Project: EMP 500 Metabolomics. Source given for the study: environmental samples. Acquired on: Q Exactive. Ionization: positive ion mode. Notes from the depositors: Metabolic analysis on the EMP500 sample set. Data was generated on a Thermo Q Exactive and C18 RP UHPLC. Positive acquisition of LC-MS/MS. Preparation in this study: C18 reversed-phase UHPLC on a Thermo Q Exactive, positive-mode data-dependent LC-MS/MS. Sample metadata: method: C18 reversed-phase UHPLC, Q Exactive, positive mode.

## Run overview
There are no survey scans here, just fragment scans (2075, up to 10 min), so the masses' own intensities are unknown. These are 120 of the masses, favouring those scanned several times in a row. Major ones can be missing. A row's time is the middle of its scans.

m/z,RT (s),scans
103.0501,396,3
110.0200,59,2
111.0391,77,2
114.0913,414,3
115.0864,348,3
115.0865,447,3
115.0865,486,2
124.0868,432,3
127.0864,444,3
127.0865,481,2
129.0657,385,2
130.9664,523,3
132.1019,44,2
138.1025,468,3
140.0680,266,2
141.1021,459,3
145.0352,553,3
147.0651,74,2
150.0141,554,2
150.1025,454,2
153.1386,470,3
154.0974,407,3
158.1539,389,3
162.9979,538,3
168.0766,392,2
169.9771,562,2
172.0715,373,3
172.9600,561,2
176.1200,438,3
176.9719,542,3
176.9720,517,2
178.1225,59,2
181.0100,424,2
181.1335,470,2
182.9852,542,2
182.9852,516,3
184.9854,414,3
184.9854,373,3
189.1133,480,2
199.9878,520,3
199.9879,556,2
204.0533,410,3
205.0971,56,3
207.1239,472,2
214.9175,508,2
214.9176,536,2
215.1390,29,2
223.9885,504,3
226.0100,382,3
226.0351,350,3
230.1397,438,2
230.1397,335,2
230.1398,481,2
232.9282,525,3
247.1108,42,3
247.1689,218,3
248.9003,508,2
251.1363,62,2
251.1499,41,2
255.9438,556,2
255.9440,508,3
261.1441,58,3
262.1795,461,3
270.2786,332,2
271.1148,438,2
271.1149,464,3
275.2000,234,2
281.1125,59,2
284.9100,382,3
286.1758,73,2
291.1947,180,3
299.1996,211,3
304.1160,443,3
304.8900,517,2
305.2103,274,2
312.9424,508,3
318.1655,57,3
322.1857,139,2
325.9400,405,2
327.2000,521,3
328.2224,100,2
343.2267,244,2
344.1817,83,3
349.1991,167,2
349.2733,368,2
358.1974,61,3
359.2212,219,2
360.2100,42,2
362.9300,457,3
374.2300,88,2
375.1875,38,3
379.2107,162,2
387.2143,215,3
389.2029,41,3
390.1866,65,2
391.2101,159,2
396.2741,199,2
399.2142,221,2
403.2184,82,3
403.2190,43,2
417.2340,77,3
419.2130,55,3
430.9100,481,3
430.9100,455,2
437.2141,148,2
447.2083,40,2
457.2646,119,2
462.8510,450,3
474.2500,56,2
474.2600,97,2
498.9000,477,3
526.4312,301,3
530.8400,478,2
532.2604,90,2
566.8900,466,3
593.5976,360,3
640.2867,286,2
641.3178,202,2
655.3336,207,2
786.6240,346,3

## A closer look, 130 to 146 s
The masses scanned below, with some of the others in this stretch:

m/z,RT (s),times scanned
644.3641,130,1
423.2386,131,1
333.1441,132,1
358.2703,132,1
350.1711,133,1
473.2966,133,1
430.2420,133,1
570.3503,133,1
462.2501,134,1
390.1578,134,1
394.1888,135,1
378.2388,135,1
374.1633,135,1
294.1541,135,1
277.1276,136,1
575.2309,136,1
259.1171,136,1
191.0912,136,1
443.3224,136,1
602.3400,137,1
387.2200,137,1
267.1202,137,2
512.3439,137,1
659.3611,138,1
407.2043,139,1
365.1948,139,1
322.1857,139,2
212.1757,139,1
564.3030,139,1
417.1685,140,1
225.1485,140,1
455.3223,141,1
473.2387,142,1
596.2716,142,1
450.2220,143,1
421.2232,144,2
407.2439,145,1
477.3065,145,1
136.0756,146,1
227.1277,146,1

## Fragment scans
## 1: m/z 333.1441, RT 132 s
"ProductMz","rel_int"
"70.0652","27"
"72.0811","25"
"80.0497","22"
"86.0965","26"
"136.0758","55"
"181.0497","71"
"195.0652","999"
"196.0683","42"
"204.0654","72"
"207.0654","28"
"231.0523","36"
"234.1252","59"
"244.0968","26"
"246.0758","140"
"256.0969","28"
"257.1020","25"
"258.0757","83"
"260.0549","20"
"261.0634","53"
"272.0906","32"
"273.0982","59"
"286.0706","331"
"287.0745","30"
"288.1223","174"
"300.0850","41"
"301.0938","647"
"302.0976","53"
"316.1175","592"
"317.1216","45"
Ion formula probably C17H21N2O5+. (p = 0.59).
Peak assignments: 136.0758 C8H10NO+ | 181.0497 C9H9O4+ | 195.0652 C10H11O4+ | 204.0654 C11H10NO3+ | 246.0758 C13H12NO4+ loss of C4H9NO | 258.0757 C14H12NO4+ loss of C3H9NO | 288.1223 C16H18NO4+ loss of CH3NO | 301.0938 C16H15NO5+• | 316.1175 C17H18NO5+ loss of NH3

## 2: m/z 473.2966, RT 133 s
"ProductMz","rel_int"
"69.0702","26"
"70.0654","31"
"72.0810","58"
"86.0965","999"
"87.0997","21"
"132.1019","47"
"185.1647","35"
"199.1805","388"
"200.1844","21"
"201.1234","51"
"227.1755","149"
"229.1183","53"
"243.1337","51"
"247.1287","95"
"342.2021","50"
C22H41N4O7+; most likely C22H40N4O7 as [M+H]+. No structure assigned. (p = 0.96).
Peak assignments: 72.0810 C4H10N+ | 86.0965 C5H12N+ | 132.1019 C6H14NO2+ | 199.1805 C11H23N2O+ | 201.1234 C9H17N2O3+ | 227.1755 C12H23N2O2+ | 229.1183 C10H17N2O4+ | 243.1337 C11H19N2O4+ | 247.1287 C10H19N2O5+ | 342.2021 C16H28N3O5+

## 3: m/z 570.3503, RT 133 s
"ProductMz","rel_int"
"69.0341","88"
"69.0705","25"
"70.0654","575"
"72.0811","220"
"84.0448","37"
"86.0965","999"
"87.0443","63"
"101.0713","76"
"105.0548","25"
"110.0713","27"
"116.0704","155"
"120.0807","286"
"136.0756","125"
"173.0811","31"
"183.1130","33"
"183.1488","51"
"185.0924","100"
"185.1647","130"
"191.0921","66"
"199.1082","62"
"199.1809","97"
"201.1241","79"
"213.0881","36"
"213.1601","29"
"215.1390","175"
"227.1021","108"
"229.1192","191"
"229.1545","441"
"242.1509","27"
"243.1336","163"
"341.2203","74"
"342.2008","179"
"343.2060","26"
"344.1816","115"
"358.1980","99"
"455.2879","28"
C27H48N5O8+; most likely C27H47N5O8 as [M+H]+. No structure assigned. (p = 0.90).
Peak assignments: 69.0341 C4H5O+ | 70.0654 C4H8N+ | 72.0811 C4H10N+ | 86.0965 C5H12N+ | 87.0443 C4H7O2+ | 101.0713 C4H9N2O+ | 116.0704 C5H10NO2+ | 120.0807 C8H10N+ | 136.0756 C8H10NO+ | 183.1488 C10H19N2O+ | 185.0924 C8H13N2O3+ | 185.1647 C10H21N2O+ | 199.1082 C9H15N2O3+ | 199.1809 C11H23N2O+ | 201.1241 C9H17N2O3+ | 215.1390 C10H19N2O3+ | 227.1021 C10H15N2O4+ | 229.1192 C10H17N2O4+ | 229.1545 C11H21N2O3+ | 243.1336 C11H19N2O4+ | 342.2008 C16H28N3O5+ | 344.1816 C15H26N3O6+ | 358.1980 C16H28N3O6+

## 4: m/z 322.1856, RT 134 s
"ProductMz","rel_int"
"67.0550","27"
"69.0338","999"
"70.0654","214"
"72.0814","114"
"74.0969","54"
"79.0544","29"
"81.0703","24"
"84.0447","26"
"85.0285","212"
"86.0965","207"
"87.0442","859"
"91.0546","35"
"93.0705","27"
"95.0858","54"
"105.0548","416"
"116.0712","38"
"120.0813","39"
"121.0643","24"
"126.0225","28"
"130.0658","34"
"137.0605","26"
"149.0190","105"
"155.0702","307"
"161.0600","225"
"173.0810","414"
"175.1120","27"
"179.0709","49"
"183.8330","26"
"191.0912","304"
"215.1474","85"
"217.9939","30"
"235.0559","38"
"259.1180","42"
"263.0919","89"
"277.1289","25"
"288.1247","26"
Composition C14H28NO7+; not identified further. (p = 1.00).
Peak assignments: 69.0338 C4H5O+ | 85.0285 C4H5O2+ | 87.0442 C4H7O2+ | 95.0858 C7H11+ | 105.0548 C4H9O3+ | 155.0702 C8H11O3+ | 161.0600 C10H9O2+ | 173.0810 C8H13O4+ | 191.0912 C8H15O5+ | 259.1180 C12H19O6+

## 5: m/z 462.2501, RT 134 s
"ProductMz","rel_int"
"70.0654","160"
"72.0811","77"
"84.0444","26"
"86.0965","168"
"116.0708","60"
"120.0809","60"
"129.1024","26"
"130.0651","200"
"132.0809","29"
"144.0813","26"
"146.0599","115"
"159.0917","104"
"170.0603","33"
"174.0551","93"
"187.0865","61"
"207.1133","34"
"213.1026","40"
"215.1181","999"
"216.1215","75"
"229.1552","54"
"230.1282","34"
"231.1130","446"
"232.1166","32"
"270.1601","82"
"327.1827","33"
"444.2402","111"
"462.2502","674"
C26H32N5O3+; most likely C26H31N5O3 as [M+H]+. No structure assigned. (p = 0.93).
Peak assignments: 70.0654 C4H8N+ | 72.0811 C4H10N+ | 86.0965 C5H12N+ | 116.0708 C5H10NO2+ | 120.0809 C8H10N+ | 130.0651 C9H8N+ | 146.0599 C9H8NO+ | 159.0917 C10H11N2+ | 174.0551 C10H8NO2+ | 187.0865 C11H11N2O+ | 213.1026 C13H13N2O+ | 215.1181 C13H15N2O+ | 229.1552 C11H21N2O3+ | 231.1130 C13H15N2O2+ | 270.1601 C16H20N3O+ | 444.2402 C26H30N5O2+ loss of H2O | 462.2502 C26H32N5O3+ precursor
Candidates for C26H31N5O3 [M+H]+, with the chance of each: O=C(Cc1c[nH]c2ccccc12)NCCCNCCCNC(=O)Cc1c[nH]c2ccc(O)cc12 (in silico), p=11% | O=C(Cc1c[nH]c2ccccc12)NCCCNCCCNC(=O)Cc1c[nH]c2cccc(O)c12 (in silico), p=4% | something else, p=85%

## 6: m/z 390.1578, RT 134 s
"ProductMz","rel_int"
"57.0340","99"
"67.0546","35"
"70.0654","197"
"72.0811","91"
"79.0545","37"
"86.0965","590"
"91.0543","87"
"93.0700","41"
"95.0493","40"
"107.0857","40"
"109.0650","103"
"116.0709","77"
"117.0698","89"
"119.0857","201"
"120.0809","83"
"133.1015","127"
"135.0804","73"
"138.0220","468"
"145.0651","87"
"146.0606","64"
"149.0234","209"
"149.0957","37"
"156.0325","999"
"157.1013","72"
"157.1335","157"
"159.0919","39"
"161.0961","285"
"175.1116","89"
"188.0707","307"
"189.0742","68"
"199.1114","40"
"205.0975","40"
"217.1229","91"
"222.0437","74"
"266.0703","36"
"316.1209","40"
Fragments with one fitting formula: 157.1013 C12H13+, 133.1015 C10H13+, 120.0809 C8H10N+, 119.0857 C9H11+, 117.0698 C9H9+, 116.0709 C5H10NO2+, 109.0650 C7H9O+, 91.0543 C7H7+, 86.0965 C5H12N+, 72.0811 C4H10N+, 70.0654 C4H8N+, 57.0340 C3H5O+. Formula candidates: C19H25N3O4P+ 0.25; C20H25ClN3O3+ 0.12.

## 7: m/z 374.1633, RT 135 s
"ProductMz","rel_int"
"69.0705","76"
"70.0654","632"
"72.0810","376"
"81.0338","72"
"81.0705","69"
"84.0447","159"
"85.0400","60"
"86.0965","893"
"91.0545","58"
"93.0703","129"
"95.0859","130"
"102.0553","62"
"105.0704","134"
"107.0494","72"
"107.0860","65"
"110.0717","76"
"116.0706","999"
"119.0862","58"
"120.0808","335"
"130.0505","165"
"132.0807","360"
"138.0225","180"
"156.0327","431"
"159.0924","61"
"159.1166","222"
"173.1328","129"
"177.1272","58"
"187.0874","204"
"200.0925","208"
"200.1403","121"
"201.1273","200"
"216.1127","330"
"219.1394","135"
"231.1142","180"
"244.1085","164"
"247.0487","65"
Fragments with one fitting formula: 173.1328 C13H17+, 159.1166 C12H15+, 132.0807 C9H10N+, 130.0505 C5H8NO3+, 120.0808 C8H10N+, 119.0862 C9H11+, 116.0706 C5H10NO2+, 107.0860 C8H11+, 107.0494 C7H7O+, 105.0704 C8H9+, 102.0553 C4H8NO2+, 95.0859 C7H11+, 93.0703 C7H9+, 91.0545 C7H7+, 86.0965 C5H12N+, 85.0400 C3H5N2O+, 84.0447 C4H6NO+, 81.0705 C6H9+, 81.0338 C5H5O+, 72.0810 C4H10N+, 70.0654 C4H8N+, 69.0705 C5H9+.

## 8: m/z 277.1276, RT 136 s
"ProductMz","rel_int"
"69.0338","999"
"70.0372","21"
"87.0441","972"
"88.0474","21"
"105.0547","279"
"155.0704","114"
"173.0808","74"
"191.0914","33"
[M+H]+ of C12H20O7, probably 3R-[3R-(3R-Hydroxybutyryloxy)-butyryloxy)buteric acid, CC(O)CC(=O)OC(C)CC(=O)OC(C)CC(=O)O. (p = 0.76). Likely class: Carboxylic acids and derivatives.
Peak assignments: 69.0338 C4H5O+ | 87.0441 C4H7O2+ | 105.0547 C4H9O3+ | 155.0704 C8H11O3+ | 173.0808 C8H13O4+
Candidates for C12H20O7 [M+H]+, with the chance of each: 3R-[3R-(3R-Hydroxybutyryloxy)-butyryloxy)buteric acid, CC(O)CC(=O)OC(C)CC(=O)OC(C)CC(=O)O, p=76% | something else, p=24%

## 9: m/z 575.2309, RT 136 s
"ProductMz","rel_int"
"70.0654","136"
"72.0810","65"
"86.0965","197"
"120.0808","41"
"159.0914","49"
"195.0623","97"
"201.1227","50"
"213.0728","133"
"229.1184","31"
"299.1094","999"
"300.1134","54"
Appears at about the same time as scan 8, and together they fit one molecule, C12H20O7, as [M+H]+ there and [2M+Na]+ here. From this scan alone: Fragments with one fitting formula: 86.0965 C5H12N+, 72.0810 C4H10N+, 70.0654 C4H8N+.

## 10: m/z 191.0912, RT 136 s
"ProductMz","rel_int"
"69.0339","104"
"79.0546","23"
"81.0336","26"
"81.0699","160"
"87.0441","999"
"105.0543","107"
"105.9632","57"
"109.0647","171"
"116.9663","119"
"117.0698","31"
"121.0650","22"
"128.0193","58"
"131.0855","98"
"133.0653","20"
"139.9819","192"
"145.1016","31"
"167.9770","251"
C8H15O5+; most likely C8H14O5 as [M+H]+. No structure assigned. (p = 0.86).
Peak assignments: 69.0339 C4H5O+ | 81.0699 C6H9+ | 87.0441 C4H7O2+ | 105.0543 C4H9O3+ loss of C4H6O2 | 109.0647 C7H9O+
Candidates for C8H14O5 [M+H]+, with the chance of each: CC(O)CC(=O)OC(C)CC(=O)O, p=19% | something else, p=81%

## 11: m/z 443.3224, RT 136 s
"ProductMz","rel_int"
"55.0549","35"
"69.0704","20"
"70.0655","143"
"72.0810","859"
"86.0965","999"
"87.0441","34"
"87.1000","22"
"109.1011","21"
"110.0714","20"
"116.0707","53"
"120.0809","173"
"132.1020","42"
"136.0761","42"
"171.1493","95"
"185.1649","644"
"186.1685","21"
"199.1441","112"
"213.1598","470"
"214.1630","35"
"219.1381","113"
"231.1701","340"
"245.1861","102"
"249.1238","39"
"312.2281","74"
C22H43N4O5+; most likely C22H42N4O5 as [M+H]+. No structure assigned. (p = 0.98).
Peak assignments: 70.0655 C4H8N+ | 72.0810 C4H10N+ | 86.0965 C5H12N+ | 116.0707 C5H10NO2+ | 120.0809 C8H10N+ | 132.1020 C6H14NO2+ | 136.0761 C8H10NO+ | 171.1493 C9H19N2O+ | 185.1649 C10H21N2O+ | 199.1441 C10H19N2O2+ | 213.1598 C11H21N2O2+ | 219.1381 C14H19O2+ | 231.1701 C11H23N2O3+ | 245.1861 C12H25N2O3+ | 312.2281 C16H30N3O3+

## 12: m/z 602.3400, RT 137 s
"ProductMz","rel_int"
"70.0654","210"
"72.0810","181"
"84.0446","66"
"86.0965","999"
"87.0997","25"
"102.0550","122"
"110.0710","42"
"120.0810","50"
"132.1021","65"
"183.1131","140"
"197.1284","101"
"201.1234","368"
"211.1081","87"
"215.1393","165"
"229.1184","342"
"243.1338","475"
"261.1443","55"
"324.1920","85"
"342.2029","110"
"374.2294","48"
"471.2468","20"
C27H48N5O10+; most likely C27H47N5O10 as [M+H]+. No structure assigned. (p = 0.95).
Peak assignments: 70.0654 C4H8N+ | 72.0810 C4H10N+ | 84.0446 C4H6NO+ | 86.0965 C5H12N+ | 102.0550 C4H8NO2+ | 110.0710 C5H8N3+ | 120.0810 C8H10N+ | 132.1021 C6H14NO2+ | 183.1131 C9H15N2O2+ | 197.1284 C10H17N2O2+ | 201.1234 C9H17N2O3+ | 211.1081 C10H15N2O3+ | 215.1393 C10H19N2O3+ | 229.1184 C10H17N2O4+ | 243.1338 C11H19N2O4+ | 261.1443 C11H21N2O5+ | 324.1920 C16H26N3O4+ | 342.2029 C16H28N3O5+ | 374.2294 C17H32N3O6+

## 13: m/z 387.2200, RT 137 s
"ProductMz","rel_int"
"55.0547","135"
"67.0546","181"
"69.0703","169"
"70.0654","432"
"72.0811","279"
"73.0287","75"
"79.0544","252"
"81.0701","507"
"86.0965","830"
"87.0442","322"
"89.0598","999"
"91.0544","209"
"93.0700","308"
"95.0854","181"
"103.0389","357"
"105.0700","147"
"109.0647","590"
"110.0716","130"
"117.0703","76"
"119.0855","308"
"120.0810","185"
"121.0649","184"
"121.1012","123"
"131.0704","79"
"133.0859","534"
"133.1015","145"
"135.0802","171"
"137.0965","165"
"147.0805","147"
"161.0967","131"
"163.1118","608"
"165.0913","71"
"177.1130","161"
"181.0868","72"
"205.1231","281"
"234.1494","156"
Fragments with one fitting formula: 137.0965 C9H13O+, 133.1015 C10H13+, 131.0704 C6H11O3+, 121.1012 C9H13+, 121.0649 C8H9O+, 120.0810 C8H10N+, 119.0855 C9H11+, 117.0703 C9H9+, 105.0700 C8H9+, 103.0389 C4H7O3+, 95.0854 C7H11+, 93.0700 C7H9+, 91.0544 C7H7+, 89.0598 C4H9O2+, 87.0442 C4H7O2+, 86.0965 C5H12N+, 81.0701 C6H9+, 79.0544 C6H7+, 73.0287 C3H5O2+, 72.0811 C4H10N+, 70.0654 C4H8N+, 69.0703 C5H9+, 67.0546 C5H7+, 55.0547 C4H7+.

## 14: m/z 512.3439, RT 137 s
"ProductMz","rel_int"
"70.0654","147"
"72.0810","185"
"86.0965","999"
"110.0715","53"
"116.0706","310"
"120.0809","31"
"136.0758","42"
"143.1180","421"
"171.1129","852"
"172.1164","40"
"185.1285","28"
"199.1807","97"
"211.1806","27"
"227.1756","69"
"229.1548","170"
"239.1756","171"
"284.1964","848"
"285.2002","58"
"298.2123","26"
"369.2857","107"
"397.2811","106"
C25H46N5O6+; most likely C25H45N5O6 as [M+H]+. No structure assigned. (p = 0.99).
Peak assignments: 70.0654 C4H8N+ | 72.0810 C4H10N+ | 86.0965 C5H12N+ | 110.0715 C5H8N3+ | 116.0706 C5H10NO2+ | 136.0758 C8H10NO+ | 143.1180 C7H15N2O+ | 171.1129 C8H15N2O2+ | 199.1807 C11H23N2O+ | 227.1756 C12H23N2O2+ | 229.1548 C11H21N2O3+ | 239.1756 C13H23N2O2+ | 284.1964 C14H26N3O3+ | 369.2857 C19H37N4O3+ | 397.2811 C20H37N4O4+

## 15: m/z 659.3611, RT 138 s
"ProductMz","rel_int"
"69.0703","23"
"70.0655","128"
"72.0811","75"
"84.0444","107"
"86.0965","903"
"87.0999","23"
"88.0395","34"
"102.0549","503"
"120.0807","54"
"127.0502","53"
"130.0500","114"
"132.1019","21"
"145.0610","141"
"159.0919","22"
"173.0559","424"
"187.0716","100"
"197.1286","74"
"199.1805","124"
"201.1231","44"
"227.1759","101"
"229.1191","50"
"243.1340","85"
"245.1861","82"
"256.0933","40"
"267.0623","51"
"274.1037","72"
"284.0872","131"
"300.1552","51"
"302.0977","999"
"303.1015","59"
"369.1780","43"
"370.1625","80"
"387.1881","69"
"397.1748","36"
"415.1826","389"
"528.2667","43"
Fragments with one fitting formula: 173.0559 C6H9N2O4+, 145.0610 C5H9N2O3+, 130.0500 C5H8NO3+, 127.0502 C5H7N2O2+, 120.0807 C8H10N+, 102.0549 C4H8NO2+, 86.0965 C5H12N+, 84.0444 C4H6NO+, 72.0811 C4H10N+, 70.0655 C4H8N+.

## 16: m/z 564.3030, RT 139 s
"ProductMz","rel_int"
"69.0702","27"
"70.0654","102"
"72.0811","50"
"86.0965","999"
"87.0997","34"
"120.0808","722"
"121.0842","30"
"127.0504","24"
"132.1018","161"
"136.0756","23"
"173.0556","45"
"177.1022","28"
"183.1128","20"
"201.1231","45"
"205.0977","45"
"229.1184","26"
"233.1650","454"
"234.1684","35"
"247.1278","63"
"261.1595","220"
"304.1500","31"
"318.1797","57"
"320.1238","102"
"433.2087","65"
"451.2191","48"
C27H42N5O8+; most likely C27H41N5O8 as [M+H]+. No structure assigned. (p = 0.81).
Peak assignments: 70.0654 C4H8N+ | 72.0811 C4H10N+ | 86.0965 C5H12N+ | 120.0808 C8H10N+ | 132.1018 C6H14NO2+ | 173.0556 C6H9N2O4+ | 201.1231 C9H17N2O3+ | 205.0977 C11H13N2O2+ | 233.1650 C14H21N2O+ | 261.1595 C15H21N2O2+ | 318.1797 C17H24N3O3+ | 320.1238 C15H18N3O5+ | 433.2087 C21H29N4O6+ | 451.2191 C21H31N4O7+
Candidates for C27H41N5O8 [M+H]+, with the chance of each: CCC(C)C(N)C(=O)NC(Cc1ccccc1)C(=O)NCC(=O)NC(CC(=O)O)C(=O)NC(CC(C)C)C(=O)O (in silico), p=8% | CCC(C)C(NC(=O)C(Cc1ccccc1)NC(=O)C(CC(C)C)NC(=O)CN)C(=O)NC(CC(=O)O)C(=O)O, p=4% | something else, p=88%

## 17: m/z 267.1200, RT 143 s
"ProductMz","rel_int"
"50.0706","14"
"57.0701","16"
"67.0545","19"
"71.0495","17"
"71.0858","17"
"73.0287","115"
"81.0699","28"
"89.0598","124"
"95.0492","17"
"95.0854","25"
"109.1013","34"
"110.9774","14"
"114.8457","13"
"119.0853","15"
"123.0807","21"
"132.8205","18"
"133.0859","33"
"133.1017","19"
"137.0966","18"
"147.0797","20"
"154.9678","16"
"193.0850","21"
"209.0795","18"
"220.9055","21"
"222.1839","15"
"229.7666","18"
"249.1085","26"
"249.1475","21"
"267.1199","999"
Ion formula probably C12H20NaO5+. (p = 0.66).
Peak assignments: 57.0701 C4H9+ | 67.0545 C5H7+ | 71.0495 C4H7O+ | 71.0858 C5H11+ | 73.0287 C3H5O2+ | 81.0699 C6H9+ | 89.0598 C4H9O2+ | 95.0492 C6H7O+ | 95.0854 C7H11+ | 109.1013 C8H13+ | 119.0853 C9H11+ | 123.0807 C8H11O+ | 133.0859 C6H13O3+ | 133.1017 C10H13+ | 137.0966 C9H13O+ | 147.0797 C10H11O+ | 193.0850 C11H13O3+ | 209.0795 C9H14NaO4+ loss of C3H6O | 249.1085 C12H18NaO4+ loss of H2O | 267.1199 C12H20NaO5+ precursor

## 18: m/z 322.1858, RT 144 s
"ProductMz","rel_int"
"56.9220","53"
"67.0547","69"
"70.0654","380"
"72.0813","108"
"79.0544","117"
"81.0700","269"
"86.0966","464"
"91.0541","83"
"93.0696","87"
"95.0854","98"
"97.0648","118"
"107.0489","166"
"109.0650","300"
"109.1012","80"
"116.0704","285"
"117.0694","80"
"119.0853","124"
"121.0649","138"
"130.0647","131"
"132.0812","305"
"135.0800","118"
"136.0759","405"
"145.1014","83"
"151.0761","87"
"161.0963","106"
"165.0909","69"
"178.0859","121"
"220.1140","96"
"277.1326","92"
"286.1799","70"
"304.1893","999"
Composition C14H28NO7+; not identified further. A better scan would help confirm this. (p = 0.95).
Peak assignments: 67.0547 C5H7+ | 79.0544 C6H7+ | 81.0700 C6H9+ | 91.0541 C7H7+ | 93.0696 C7H9+ | 95.0854 C7H11+ | 97.0648 C6H9O+ | 107.0489 C7H7O+ | 109.0650 C7H9O+ | 109.1012 C8H13+ | 117.0694 C9H9+ | 119.0853 C9H11+ | 121.0649 C8H9O+ | 135.0800 C9H11O+ | 145.1014 C11H13+ | 151.0761 C9H11O2+ | 161.0963 C11H13O+ | 165.0909 C10H13O2+

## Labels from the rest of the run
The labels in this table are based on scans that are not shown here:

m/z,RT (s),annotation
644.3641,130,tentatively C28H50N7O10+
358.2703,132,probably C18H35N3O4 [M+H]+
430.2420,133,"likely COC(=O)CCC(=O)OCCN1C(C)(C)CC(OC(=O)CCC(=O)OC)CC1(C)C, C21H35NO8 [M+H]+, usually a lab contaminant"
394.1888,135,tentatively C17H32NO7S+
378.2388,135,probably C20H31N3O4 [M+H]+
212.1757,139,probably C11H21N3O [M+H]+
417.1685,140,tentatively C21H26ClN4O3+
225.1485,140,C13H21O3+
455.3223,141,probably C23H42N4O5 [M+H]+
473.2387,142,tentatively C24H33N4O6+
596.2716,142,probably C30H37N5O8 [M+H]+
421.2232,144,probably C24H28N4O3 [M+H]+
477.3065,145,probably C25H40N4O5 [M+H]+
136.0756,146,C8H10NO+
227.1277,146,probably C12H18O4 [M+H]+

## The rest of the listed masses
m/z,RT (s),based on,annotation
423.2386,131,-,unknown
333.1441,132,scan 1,tentatively C17H21N2O5+
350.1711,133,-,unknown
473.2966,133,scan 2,probably C22H40N4O7 [M+H]+
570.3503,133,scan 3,probably C27H47N5O8 [M+H]+
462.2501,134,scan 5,probably C26H31N5O3 [M+H]+
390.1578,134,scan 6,unknown
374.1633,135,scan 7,unknown
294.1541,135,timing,probably [M+NH4]+ of the molecule that gives 277.1276 (C12H20O7)
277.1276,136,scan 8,"likely 3R-[3R-(3R-Hydroxybutyryloxy)-butyryloxy)buteric acid, C12H20O7 [M+H]+"
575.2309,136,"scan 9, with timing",probably [2M+Na]+ of the molecule that gives 277.1276 (C12H20O7)
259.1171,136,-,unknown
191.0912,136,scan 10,probably C8H14O5 [M+H]+
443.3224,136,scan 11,probably C22H42N4O5 [M+H]+
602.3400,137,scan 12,probably C27H47N5O10 [M+H]+
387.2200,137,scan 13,unknown
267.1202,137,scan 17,tentatively C12H20NaO5+
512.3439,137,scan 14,probably C25H45N5O6 [M+H]+
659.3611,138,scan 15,unknown
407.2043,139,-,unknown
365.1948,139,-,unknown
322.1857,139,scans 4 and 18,C14H28NO7+
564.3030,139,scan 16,probably C27H41N5O8 [M+H]+
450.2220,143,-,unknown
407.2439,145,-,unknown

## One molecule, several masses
- At 136 s, 3 masses probably come from one molecule, likely 3R-[3R-(3R-Hydroxybutyryloxy)-butyryloxy)buteric acid (C12H20O7): 277.1276 [M+H]+, 294.1541 [M+NH4]+ and 575.2309 [2M+Na]+.